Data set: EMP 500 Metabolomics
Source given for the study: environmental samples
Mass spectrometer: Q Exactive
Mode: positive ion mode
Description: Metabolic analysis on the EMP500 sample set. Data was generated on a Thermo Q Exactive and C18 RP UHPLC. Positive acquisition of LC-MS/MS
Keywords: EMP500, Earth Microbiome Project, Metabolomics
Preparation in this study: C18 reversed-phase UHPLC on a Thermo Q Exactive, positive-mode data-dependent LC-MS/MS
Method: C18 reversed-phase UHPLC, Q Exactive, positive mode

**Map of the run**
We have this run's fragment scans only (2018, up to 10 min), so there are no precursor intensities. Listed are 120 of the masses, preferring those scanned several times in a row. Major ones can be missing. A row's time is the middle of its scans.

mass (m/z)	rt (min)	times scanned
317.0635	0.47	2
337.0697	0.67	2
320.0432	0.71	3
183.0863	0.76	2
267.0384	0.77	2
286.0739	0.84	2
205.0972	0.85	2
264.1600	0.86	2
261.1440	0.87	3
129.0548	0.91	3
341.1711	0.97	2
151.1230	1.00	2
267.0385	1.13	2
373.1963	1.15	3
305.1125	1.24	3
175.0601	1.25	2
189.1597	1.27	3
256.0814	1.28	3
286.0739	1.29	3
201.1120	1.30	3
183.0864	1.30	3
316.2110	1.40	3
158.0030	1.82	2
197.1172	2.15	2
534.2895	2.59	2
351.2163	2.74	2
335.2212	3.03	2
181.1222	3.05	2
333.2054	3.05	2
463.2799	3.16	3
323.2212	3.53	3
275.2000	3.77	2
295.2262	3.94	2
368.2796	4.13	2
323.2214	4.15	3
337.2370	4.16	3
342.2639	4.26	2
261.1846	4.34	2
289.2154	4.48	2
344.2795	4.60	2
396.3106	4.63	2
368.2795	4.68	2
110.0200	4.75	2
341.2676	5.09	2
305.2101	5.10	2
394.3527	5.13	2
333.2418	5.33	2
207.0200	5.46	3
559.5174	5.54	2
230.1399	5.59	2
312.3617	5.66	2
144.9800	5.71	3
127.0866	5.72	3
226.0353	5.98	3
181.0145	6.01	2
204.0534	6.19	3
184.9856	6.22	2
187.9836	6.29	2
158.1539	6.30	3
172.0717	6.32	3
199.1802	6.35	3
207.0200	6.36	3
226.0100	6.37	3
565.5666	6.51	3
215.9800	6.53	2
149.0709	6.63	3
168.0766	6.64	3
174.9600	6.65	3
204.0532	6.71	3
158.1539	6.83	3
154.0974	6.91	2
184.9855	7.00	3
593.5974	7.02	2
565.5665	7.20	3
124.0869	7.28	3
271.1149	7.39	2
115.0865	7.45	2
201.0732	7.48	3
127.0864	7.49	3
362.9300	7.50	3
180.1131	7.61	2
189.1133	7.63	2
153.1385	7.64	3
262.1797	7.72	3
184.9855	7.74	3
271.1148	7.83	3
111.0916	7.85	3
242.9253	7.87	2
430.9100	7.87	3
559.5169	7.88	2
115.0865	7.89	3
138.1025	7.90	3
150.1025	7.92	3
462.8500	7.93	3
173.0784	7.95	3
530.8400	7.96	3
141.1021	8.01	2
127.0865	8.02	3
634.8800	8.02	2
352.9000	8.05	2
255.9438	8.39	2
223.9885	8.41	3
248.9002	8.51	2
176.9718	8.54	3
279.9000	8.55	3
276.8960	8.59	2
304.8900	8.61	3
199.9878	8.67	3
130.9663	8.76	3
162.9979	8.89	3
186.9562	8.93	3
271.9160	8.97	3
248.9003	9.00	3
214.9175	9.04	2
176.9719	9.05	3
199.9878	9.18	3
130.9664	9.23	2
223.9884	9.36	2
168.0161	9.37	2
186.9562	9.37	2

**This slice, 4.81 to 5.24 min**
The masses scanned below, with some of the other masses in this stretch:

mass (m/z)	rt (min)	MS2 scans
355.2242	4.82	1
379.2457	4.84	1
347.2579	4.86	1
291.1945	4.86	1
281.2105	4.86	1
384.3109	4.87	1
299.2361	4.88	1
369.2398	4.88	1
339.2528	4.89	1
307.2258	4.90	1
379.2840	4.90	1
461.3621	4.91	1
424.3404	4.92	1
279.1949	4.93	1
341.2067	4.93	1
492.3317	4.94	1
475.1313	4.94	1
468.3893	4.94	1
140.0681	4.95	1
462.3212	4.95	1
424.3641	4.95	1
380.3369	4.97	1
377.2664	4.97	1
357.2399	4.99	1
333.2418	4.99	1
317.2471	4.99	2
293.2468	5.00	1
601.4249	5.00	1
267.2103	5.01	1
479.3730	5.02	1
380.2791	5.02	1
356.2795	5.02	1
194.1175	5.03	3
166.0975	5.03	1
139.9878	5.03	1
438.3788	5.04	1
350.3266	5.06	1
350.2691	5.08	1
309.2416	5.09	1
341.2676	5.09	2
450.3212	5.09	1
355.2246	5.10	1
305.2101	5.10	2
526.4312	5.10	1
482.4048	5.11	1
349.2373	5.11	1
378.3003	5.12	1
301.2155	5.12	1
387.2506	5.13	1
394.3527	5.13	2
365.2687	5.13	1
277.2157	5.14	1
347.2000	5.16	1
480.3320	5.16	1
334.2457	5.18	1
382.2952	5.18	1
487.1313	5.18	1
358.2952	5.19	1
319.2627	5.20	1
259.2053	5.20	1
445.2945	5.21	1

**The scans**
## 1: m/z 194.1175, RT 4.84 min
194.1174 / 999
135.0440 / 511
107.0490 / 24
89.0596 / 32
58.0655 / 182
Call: Ion C11H16NO2+, likely [M]+ of C11H16NO2; structure open.
Assigned peaks:
- 58.0655 C3H8N+
- 107.0490 C7H7O+
- 135.0440 C8H7O2+
- 194.1174 C11H16NO2+ (precursor)
Ranked candidates for C11H16NO2 [M]+:
- (4-carboxyphenyl)methyl-trimethylazanium, C[N+](C)(C)Cc1ccc(C(=O)O)cc1 (57%)
- (3-carboxyphenyl)methyl-trimethylazanium, C[N+](C)(C)Cc1cccc(C(=O)O)c1 (6%)
- none of these (37%)

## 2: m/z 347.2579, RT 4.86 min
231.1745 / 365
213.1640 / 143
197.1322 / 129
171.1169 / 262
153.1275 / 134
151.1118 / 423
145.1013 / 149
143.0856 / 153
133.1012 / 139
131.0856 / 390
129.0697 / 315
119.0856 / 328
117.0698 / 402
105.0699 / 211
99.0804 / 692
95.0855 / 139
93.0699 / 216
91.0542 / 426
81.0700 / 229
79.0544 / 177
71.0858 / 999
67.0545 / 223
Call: Composition C22H35O3+; not identified further.
Assigned peaks:
- 67.0545 C5H7+
- 71.0858 C5H11+
- 79.0544 C6H7+
- 81.0700 C6H9+
- 91.0542 C7H7+
- 93.0699 C7H9+
- 95.0855 C7H11+
- 99.0804 C6H11O+
- 105.0699 C8H9+
- 117.0698 C9H9+
- 119.0856 C9H11+
- 129.0697 C10H9+
- 131.0856 C10H11+
- 133.1012 C10H13+
- 143.0856 C11H11+
- 145.1013 C11H13+
- 151.1118 C10H15O+
- 153.1275 C10H17O+
- 171.1169 C13H15+
- 213.1640 C16H21+
- 231.1745 C16H23O+

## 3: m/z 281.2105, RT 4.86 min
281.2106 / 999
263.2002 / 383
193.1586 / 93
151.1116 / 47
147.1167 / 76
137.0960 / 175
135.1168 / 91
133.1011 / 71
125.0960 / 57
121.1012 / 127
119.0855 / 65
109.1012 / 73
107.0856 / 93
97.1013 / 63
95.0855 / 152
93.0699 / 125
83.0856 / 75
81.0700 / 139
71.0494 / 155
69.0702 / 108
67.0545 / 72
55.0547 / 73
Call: Level 3: related to FA 18:3;O, with -CH2 (-14.0157 Da). That gives C17H28O3 ([M+H]+). Suggests one CH2 fewer (demethylated form or lower homolog). The scaffold is a hypothesis.
Assigned peaks:
- 55.0547 C4H7+
- 67.0545 C5H7+
- 69.0702 C5H9+
- 71.0494 C4H7O+
- 81.0700 C6H9+
- 83.0856 C6H11+
- 93.0699 C7H9+
- 95.0855 C7H11+
- 97.1013 C7H13+
- 107.0856 C8H11+
- 109.1012 C8H13+
- 119.0855 C9H11+
- 121.1012 C9H13+
- 125.0960 C8H13O+
- 133.1011 C10H13+
- 135.1168 C10H15+
- 137.0960 C9H13O+
- 147.1167 C11H15+
- 151.1116 C10H15O+
- 263.2002 C17H27O2+
- 281.2106 C17H29O3+ (precursor)

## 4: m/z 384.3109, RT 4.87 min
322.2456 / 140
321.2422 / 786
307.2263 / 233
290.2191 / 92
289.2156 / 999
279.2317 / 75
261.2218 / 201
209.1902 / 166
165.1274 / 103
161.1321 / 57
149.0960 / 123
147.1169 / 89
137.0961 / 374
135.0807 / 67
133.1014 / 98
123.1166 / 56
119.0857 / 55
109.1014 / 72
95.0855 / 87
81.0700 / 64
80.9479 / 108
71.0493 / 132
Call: Ion C22H42NO4+, likely [M+NH4]+ of C22H38O4; structure open.
Assigned peaks:
- 71.0493 C4H7O+
- 81.0700 C6H9+
- 95.0855 C7H11+
- 109.1014 C8H13+
- 119.0857 C9H11+
- 123.1166 C9H15+
- 133.1014 C10H13+
- 135.0807 C9H11O+
- 137.0961 C9H13O+
- 147.1169 C11H15+
- 149.0960 C10H13O+
- 161.1321 C12H17+
- 165.1274 C11H17O+
- 209.1902 C14H25O+
- 279.2317 C18H31O2+
- 289.2156 C19H29O2+
- 307.2263 C19H31O3+
- 321.2422 C20H33O3+

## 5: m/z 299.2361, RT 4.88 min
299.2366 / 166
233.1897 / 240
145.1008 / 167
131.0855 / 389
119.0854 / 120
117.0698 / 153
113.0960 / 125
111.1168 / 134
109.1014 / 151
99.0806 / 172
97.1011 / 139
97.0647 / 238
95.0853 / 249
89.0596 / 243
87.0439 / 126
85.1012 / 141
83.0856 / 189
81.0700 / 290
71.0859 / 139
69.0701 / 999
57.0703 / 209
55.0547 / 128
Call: Composition C21H31O+; not identified further.
Assigned peaks:
- 55.0547 C4H7+
- 57.0703 C4H9+
- 69.0701 C5H9+
- 71.0859 C5H11+
- 81.0700 C6H9+
- 83.0856 C6H11+
- 85.1012 C6H13+
- 95.0853 C7H11+
- 97.0647 C6H9O+
- 97.1011 C7H13+
- 99.0806 C6H11O+
- 109.1014 C8H13+
- 111.1168 C8H15+
- 113.0960 C7H13O+
- 117.0698 C9H9+
- 119.0854 C9H11+
- 131.0855 C10H11+
- 145.1008 C11H13+
- 233.1897 C16H25O+
- 299.2366 C21H31O+ (precursor)

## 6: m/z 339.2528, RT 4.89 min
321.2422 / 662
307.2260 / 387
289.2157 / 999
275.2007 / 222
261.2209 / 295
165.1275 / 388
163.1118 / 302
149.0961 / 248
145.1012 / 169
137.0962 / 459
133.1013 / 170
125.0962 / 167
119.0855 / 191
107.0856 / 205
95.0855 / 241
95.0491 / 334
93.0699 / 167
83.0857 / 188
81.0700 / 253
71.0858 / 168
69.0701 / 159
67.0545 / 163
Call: Ion C20H35O4+, likely [M+H]+ of C20H34O4; structure open.
Assigned peaks:
- 67.0545 C5H7+
- 69.0701 C5H9+
- 71.0858 C5H11+
- 81.0700 C6H9+
- 83.0857 C6H11+
- 93.0699 C7H9+
- 95.0491 C6H7O+
- 95.0855 C7H11+
- 107.0856 C8H11+
- 119.0855 C9H11+
- 125.0962 C8H13O+
- 133.1013 C10H13+
- 137.0962 C9H13O+
- 145.1012 C11H13+
- 149.0961 C10H13O+
- 163.1118 C11H15O+
- 165.1275 C11H17O+
- 261.2209 C18H29O+
- 275.2007 C18H27O2+
- 289.2157 C19H29O2+
- 307.2260 C19H31O3+
- 321.2422 C20H33O3+

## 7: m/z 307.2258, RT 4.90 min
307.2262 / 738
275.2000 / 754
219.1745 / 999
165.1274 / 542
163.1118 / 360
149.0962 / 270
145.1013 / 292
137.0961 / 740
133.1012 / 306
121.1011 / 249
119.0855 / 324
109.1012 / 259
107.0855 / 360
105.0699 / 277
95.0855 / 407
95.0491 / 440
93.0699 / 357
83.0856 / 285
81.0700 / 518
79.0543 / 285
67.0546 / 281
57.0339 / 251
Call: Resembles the [M+H-H2O]+ spectrum of FA 18:3;O2 (m/z 293.2111); the precursor differs by +CH2. Ion formula C19H31O3+. Suggests one more CH2 (methylated form or homolog). The scaffold is a hypothesis.
Assigned peaks:
- 67.0546 C5H7+
- 79.0543 C6H7+
- 81.0700 C6H9+
- 83.0856 C6H11+
- 93.0699 C7H9+
- 95.0491 C6H7O+
- 95.0855 C7H11+
- 105.0699 C8H9+
- 107.0855 C8H11+
- 109.1012 C8H13+
- 119.0855 C9H11+
- 121.1011 C9H13+
- 133.1012 C10H13+
- 137.0961 C9H13O+
- 145.1013 C11H13+
- 149.0962 C10H13O+
- 163.1118 C11H15O+
- 165.1274 C11H17O+
- 275.2000 C18H27O2+
- 307.2262 C19H31O3+ (precursor)

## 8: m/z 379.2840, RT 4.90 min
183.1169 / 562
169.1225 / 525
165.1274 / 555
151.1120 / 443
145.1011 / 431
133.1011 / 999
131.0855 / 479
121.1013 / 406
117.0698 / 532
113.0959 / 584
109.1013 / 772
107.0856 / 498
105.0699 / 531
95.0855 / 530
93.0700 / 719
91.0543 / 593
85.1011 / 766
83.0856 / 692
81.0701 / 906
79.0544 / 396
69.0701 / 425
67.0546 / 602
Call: Composition C23H39O4+; not identified further.
Assigned peaks:
- 67.0546 C5H7+
- 69.0701 C5H9+
- 79.0544 C6H7+
- 81.0701 C6H9+
- 83.0856 C6H11+
- 85.1011 C6H13+
- 91.0543 C7H7+
- 93.0700 C7H9+
- 95.0855 C7H11+
- 105.0699 C8H9+
- 107.0856 C8H11+
- 109.1013 C8H13+
- 113.0959 C7H13O+
- 117.0698 C9H9+
- 121.1013 C9H13+
- 131.0855 C10H11+
- 133.1011 C10H13+
- 145.1011 C11H13+
- 151.1120 C10H15O+
- 165.1274 C11H17O+
- 169.1225 C10H17O2+
- 183.1169 C14H15+

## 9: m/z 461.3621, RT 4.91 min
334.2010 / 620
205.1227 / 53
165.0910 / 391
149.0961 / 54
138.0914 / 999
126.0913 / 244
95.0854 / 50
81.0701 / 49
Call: Composition C29H49O4+; not identified further. A better scan would help confirm this. Some main peaks are unassigned, so the spectrum may be mixed.

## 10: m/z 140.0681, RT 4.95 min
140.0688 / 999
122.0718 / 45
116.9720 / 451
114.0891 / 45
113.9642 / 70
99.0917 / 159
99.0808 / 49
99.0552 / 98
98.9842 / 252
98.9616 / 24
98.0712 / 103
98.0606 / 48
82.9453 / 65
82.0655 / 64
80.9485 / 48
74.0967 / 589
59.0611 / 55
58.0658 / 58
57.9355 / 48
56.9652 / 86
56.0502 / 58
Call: Small ions: 99.0552 C4H7N2O+, 98.0712 C4H8N3+, 98.0606 C5H8NO+, 58.0658 C3H8N+, 56.0502 C3H6N+.

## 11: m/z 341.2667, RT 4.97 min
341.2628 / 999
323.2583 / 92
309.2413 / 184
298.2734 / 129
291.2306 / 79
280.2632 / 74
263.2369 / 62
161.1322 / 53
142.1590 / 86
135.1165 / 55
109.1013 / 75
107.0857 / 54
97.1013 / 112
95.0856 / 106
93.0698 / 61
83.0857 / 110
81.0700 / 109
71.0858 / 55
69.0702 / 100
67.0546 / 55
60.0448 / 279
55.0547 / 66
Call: Losses from the precursor: CH4O to 309.2413. Small ions: 142.1590 C9H20N+, 135.1165 C10H15+, 109.1013 C8H13+, 107.0857 C8H11+, 97.1013 C7H13+, 95.0856 C7H11+, 93.0698 C7H9+, 83.0857 C6H11+, 81.0700 C6H9+, 71.0858 C5H11+, 69.0702 C5H9+, 67.0546 C5H7+, 60.0448 C2H6NO+, 55.0547 C4H7+.

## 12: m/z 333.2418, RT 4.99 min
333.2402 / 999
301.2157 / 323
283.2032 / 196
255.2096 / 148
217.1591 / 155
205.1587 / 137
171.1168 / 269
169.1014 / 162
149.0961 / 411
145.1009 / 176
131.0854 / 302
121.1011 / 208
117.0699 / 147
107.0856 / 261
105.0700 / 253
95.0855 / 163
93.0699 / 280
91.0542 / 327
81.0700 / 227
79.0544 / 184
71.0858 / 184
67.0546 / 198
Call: Losses from the precursor: CH4O to 301.2157. Small ions: 171.1168 C13H15+, 145.1009 C11H13+, 131.0854 C10H11+, 121.1011 C9H13+, 117.0699 C9H9+, 107.0856 C8H11+, 105.0700 C8H9+, 95.0855 C7H11+, 93.0699 C7H9+, 91.0542 C7H7+, 81.0700 C6H9+, 79.0544 C6H7+, 71.0858 C5H11+, 67.0546 C5H7+. Often a marker: 91.0542 (benzyl or tropylium); isomers are possible.

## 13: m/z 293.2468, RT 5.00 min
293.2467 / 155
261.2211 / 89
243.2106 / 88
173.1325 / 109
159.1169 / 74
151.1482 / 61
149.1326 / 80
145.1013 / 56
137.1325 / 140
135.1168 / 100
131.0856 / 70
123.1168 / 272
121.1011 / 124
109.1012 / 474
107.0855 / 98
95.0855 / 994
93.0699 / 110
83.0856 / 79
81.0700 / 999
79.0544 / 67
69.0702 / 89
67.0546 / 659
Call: Tentatively the lipid FA 18:3 methyl ester (C19H32O2, [M+H]+).
Assigned peaks:
- 67.0546 C5H7+
- 69.0702 C5H9+
- 79.0544 C6H7+
- 81.0700 C6H9+
- 83.0856 C6H11+
- 93.0699 C7H9+
- 95.0855 C7H11+
- 107.0855 C8H11+
- 109.1012 C8H13+
- 121.1011 C9H13+
- 123.1168 C9H15+
- 131.0856 C10H11+
- 135.1168 C10H15+
- 137.1325 C10H17+
- 145.1013 C11H13+
- 149.1326 C11H17+
- 151.1482 C11H19+
- 159.1169 C12H15+
- 243.2106 C18H27+
- 261.2211 C18H29O+
- 293.2467 C19H33O2+ (precursor)

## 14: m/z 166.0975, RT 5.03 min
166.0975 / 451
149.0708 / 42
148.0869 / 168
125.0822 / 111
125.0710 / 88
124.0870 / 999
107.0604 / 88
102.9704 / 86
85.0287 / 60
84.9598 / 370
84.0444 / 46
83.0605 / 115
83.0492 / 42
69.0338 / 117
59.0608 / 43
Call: Ion C8H12N3O+, likely [M+H]+ of C8H11N3O; structure open.
Assigned peaks:
- 59.0608 C2H7N2+
- 69.0338 C4H5O+
- 83.0492 C5H7O+
- 83.0605 C4H7N2+
- 84.0444 C4H6NO+
- 107.0604 C6H7N2+
- 124.0870 C6H10N3+
- 125.0710 C6H9N2O+
- 148.0869 C8H10N3+
- 149.0708 C8H9N2O+
- 166.0975 C8H12N3O+ (precursor)

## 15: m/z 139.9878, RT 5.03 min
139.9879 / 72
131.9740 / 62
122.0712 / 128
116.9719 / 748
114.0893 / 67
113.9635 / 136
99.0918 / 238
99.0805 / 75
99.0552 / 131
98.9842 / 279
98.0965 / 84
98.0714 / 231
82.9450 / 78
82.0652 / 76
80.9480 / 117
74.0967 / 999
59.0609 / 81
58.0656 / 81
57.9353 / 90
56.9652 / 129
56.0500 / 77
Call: Likely inorganic or metal-containing ion. A better scan would help confirm this.

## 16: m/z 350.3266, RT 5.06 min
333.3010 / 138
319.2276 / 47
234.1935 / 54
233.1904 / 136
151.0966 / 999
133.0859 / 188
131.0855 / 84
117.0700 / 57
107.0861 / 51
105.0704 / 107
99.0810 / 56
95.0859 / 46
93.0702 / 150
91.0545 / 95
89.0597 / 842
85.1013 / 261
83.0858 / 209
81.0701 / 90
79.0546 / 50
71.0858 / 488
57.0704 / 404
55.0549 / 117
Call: Tentatively 2-[2-(2-tridecoxyethoxy)ethoxy]ethanol, CCCCCCCCCCCCCOCCOCCOCCO or a related isomer (C19H40O4, [M+NH4]+). Likely class: Organooxygen compounds.
Assigned peaks:
- 55.0549 C4H7+
- 57.0704 C4H9+
- 71.0858 C5H11+
- 79.0546 C6H7+
- 81.0701 C6H9+
- 83.0858 C6H11+
- 85.1013 C6H13+
- 91.0545 C7H7+
- 93.0702 C7H9+
- 95.0859 C7H11+
- 99.0810 C6H11O+
- 105.0704 C8H9+
- 107.0861 C8H11+
- 151.0966 C6H15O4+
- 333.3010 C19H41O4+

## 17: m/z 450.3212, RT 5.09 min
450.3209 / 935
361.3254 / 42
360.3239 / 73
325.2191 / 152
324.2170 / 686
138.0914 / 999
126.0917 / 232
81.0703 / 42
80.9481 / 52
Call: Tentative composition C26H44NO5+.
Assigned peaks:
- 81.0703 C6H9+
- 126.0917 C7H12NO+
- 138.0914 C8H12NO+
- 324.2170 C18H30NO4+
- 450.3209 C26H44NO5+ (precursor)

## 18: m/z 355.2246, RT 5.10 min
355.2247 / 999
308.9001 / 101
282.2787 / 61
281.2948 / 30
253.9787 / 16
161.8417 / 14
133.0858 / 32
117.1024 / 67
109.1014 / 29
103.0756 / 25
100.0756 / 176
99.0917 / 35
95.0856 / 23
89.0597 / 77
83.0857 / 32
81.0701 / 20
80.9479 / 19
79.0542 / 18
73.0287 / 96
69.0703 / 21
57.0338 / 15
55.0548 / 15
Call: Tentative composition C23H31O3+. A better scan would help confirm this.

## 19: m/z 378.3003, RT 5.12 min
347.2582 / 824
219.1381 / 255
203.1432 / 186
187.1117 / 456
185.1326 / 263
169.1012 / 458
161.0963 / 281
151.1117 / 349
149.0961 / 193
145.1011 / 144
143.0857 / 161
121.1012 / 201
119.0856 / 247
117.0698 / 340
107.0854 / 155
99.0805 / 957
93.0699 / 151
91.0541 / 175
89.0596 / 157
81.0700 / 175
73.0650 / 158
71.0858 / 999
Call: Tentative composition C23H40NO3+. A better scan would help confirm this.
Assigned peaks:
- 71.0858 C5H11+
- 73.0650 C4H9O+
- 81.0700 C6H9+
- 91.0541 C7H7+
- 93.0699 C7H9+
- 99.0805 C6H11O+
- 107.0854 C8H11+
- 117.0698 C9H9+
- 119.0856 C9H11+
- 121.1012 C9H13+
- 143.0857 C11H11+
- 145.1011 C11H13+
- 149.0961 C10H13O+
- 151.1117 C10H15O+
- 161.0963 C11H13O+
- 169.1012 C13H13+
- 185.1326 C14H17+
- 187.1117 C13H15O+
- 203.1432 C14H19O+
- 219.1381 C14H19O2+
- 347.2582 C22H35O3+

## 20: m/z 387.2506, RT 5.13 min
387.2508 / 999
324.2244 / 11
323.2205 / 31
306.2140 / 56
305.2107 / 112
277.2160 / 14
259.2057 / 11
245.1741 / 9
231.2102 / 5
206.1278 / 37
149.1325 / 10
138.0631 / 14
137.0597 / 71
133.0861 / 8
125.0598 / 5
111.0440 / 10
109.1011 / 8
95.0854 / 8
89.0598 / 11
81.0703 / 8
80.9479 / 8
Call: Ion C22H36NaO4+, likely [M+Na]+ of C22H36O4; structure open.
Assigned peaks:
- 81.0703 C6H9+
- 95.0854 C7H11+
- 109.1011 C8H13+
- 111.0440 C6H7O2+
- 125.0598 C7H9O2+
- 137.0597 C8H9O2+
- 149.1325 C11H17+
- 231.2102 C17H27+
- 245.1741 C13H25O4+
- 259.2057 C18H27O+
- 277.2160 C18H29O2+
- 305.2107 C19H29O3+
- 387.2508 C22H36NaO4+ (precursor)

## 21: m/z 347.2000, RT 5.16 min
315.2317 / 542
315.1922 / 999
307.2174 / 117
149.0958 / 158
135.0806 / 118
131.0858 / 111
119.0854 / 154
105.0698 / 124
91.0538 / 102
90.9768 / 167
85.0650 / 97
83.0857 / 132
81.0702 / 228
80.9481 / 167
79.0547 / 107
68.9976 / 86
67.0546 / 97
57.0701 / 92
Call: Small ions: 135.0806 C9H11O+, 131.0858 C10H11+, 119.0854 C9H11+, 105.0698 C8H9+, 91.0538 C7H7+, 85.0650 C5H9O+, 83.0857 C6H11+, 81.0702 C6H9+, 79.0547 C6H7+, 67.0546 C5H7+, 57.0701 C4H9+.

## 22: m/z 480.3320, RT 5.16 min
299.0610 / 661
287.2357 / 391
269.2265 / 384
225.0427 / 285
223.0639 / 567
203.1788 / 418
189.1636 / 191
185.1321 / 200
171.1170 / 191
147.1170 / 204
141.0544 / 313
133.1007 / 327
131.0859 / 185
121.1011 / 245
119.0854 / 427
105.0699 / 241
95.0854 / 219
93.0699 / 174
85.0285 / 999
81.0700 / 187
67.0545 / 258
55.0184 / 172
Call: Tentative composition C27H46NO6+.
Assigned peaks:
- 55.0184 C3H3O+
- 67.0545 C5H7+
- 81.0700 C6H9+
- 85.0285 C4H5O2+
- 93.0699 C7H9+
- 95.0854 C7H11+
- 105.0699 C8H9+
- 119.0854 C9H11+
- 121.1011 C9H13+
- 131.0859 C10H11+
- 133.1007 C10H13+
- 141.0544 C7H9O3+
- 147.1170 C11H15+
- 171.1170 C13H15+
- 185.1321 C14H17+
- 189.1636 C14H21+
- 203.1788 C15H23+
- 269.2265 C20H29+
- 287.2357 C20H31O+

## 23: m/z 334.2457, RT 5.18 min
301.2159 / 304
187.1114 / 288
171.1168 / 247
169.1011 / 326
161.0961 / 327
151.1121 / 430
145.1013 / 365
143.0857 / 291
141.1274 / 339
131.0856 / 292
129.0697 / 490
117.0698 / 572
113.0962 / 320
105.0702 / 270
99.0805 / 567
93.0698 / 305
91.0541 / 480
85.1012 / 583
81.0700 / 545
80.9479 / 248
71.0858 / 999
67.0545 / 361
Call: Tentative composition C21H33O3+. What was isolated is the M+1 isotope of that ion.

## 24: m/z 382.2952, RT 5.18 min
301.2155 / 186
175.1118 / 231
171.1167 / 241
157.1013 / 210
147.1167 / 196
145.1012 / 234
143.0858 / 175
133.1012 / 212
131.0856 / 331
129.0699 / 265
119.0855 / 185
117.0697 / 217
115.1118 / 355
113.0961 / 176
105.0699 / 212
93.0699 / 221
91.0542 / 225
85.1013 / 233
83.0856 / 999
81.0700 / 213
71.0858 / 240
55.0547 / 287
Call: Elutes with scan 20, and together they fit one molecule, C22H36O4, as [M+Na]+ there and [M+NH4]+ here. The ion is then C22H40NO4+.
Assigned peaks:
- 55.0547 C4H7+
- 71.0858 C5H11+
- 81.0700 C6H9+
- 83.0856 C6H11+
- 85.1013 C6H13+
- 91.0542 C7H7+
- 93.0699 C7H9+
- 105.0699 C8H9+
- 113.0961 C7H13O+
- 115.1118 C7H15O+
- 117.0697 C9H9+
- 119.0855 C9H11+
- 129.0699 C10H9+
- 131.0856 C10H11+
- 133.1012 C10H13+
- 143.0858 C11H11+
- 145.1012 C11H13+
- 147.1167 C11H15+
- 157.1013 C12H13+
- 171.1167 C13H15+
- 175.1118 C12H15O+
- 301.2155 C20H29O2+

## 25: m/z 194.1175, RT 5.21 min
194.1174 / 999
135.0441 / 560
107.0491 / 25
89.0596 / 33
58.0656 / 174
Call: Ion C11H16NO2+, likely [M]+ of C11H16NO2; structure open.
Assigned peaks:
- 58.0656 C3H8N+
- 107.0491 C7H7O+
- 135.0441 C8H7O2+
- 194.1174 C11H16NO2+ (precursor)
Ranked candidates for C11H16NO2 [M]+:
- (4-carboxyphenyl)methyl-trimethylazanium, C[N+](C)(C)Cc1ccc(C(=O)O)cc1 (57%)
- (3-carboxyphenyl)methyl-trimethylazanium, C[N+](C)(C)Cc1cccc(C(=O)O)c1 (6%)
- none of these (37%)

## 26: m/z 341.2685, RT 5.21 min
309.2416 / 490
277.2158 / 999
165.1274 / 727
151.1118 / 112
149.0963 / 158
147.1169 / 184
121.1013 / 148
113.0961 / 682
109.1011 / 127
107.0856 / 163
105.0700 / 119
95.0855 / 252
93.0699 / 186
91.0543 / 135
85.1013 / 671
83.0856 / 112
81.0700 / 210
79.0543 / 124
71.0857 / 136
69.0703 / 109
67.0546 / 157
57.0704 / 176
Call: Ion C20H37O4+, likely [M+H]+ of C20H36O4; structure open.
Assigned peaks:
- 57.0704 C4H9+
- 67.0546 C5H7+
- 69.0703 C5H9+
- 71.0857 C5H11+
- 79.0543 C6H7+
- 81.0700 C6H9+
- 83.0856 C6H11+
- 85.1013 C6H13+
- 91.0543 C7H7+
- 93.0699 C7H9+
- 95.0855 C7H11+
- 105.0700 C8H9+
- 107.0856 C8H11+
- 109.1011 C8H13+
- 113.0961 C7H13O+
- 121.1013 C9H13+
- 147.1169 C11H15+
- 149.0963 C10H13O+
- 151.1118 C10H15O+
- 165.1274 C11H17O+
- 277.2158 C18H29O2+
- 309.2416 C19H33O3+

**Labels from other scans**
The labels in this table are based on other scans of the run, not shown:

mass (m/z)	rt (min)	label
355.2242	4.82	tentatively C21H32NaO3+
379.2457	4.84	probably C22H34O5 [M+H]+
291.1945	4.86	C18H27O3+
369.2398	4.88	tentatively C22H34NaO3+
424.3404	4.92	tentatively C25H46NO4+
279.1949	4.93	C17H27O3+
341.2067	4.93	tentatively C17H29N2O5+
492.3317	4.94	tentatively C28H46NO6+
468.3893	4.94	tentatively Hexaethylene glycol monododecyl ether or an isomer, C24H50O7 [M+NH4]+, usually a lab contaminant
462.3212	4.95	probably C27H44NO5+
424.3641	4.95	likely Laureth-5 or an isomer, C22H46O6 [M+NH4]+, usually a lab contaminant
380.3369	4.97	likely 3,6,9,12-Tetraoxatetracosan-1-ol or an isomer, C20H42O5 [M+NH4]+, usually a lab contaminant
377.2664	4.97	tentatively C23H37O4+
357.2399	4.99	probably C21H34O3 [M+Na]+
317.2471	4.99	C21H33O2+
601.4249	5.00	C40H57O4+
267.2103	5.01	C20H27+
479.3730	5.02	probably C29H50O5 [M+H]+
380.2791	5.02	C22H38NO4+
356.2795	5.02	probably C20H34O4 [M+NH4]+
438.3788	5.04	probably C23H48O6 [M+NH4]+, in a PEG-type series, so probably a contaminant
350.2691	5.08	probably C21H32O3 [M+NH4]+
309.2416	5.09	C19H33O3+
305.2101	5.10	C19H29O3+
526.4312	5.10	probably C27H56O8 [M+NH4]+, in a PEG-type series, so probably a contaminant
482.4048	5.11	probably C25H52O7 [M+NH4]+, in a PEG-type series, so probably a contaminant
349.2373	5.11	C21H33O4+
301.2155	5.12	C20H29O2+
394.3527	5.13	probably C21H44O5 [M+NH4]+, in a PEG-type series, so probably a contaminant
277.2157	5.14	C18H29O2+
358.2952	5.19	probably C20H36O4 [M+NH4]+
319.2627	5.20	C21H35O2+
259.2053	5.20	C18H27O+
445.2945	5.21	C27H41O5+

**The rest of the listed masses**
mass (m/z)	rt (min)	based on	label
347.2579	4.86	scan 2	C22H35O3+
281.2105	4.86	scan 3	probably C17H28O3 [M+H]+
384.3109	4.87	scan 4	probably C22H38O4 [M+NH4]+
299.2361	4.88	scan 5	C21H31O+
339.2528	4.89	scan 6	probably C20H34O4 [M+H]+
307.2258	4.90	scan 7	C19H31O3+
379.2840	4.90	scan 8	C23H39O4+
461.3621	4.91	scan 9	probably C29H49O4+ (the spectrum may be mixed)
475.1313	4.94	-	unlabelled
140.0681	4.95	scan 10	unlabelled
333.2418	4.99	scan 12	unlabelled
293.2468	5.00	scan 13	tentatively FA 18:3 methyl ester, C19H32O2 [M+H]+
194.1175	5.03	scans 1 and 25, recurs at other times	probably C11H16NO2 [M]+ (perhaps background, or a peak's tail)
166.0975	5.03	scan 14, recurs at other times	probably C8H11N3O [M+H]+ (perhaps background, or a peak's tail)
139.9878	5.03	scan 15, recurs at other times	probably an inorganic or metal-containing ion (perhaps background, or a peak's tail)
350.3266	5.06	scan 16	tentatively 2-[2-(2-tridecoxyethoxy)ethoxy]ethanol or an isomer, C19H40O4 [M+NH4]+, usually a lab contaminant
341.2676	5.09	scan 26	probably C20H36O4 [M+H]+
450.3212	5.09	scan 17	tentatively C26H44NO5+
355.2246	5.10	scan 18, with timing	tentatively C23H31O3+, though it may just be [M+Na]+ of the molecule that gives 350.2691 (C21H32O3)
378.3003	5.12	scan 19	tentatively C23H40NO3+
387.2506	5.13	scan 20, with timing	probably [M+Na]+ of the molecule that gives 382.2952 (C22H36O4)
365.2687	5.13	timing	probably [M+H]+ of the molecule that gives 382.2952 (C22H36O4)
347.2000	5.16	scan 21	unlabelled
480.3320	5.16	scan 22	tentatively C27H46NO6+
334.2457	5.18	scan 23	perhaps an isotope peak of C21H33O3+
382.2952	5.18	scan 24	probably C22H36O4 [M+NH4]+
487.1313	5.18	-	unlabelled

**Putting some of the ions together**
- At 5.18 min, 3 masses probably come from one molecule, C22H36O4: 382.2952 [M+NH4]+, 365.2687 [M+H]+ and 387.2506 [M+Na]+.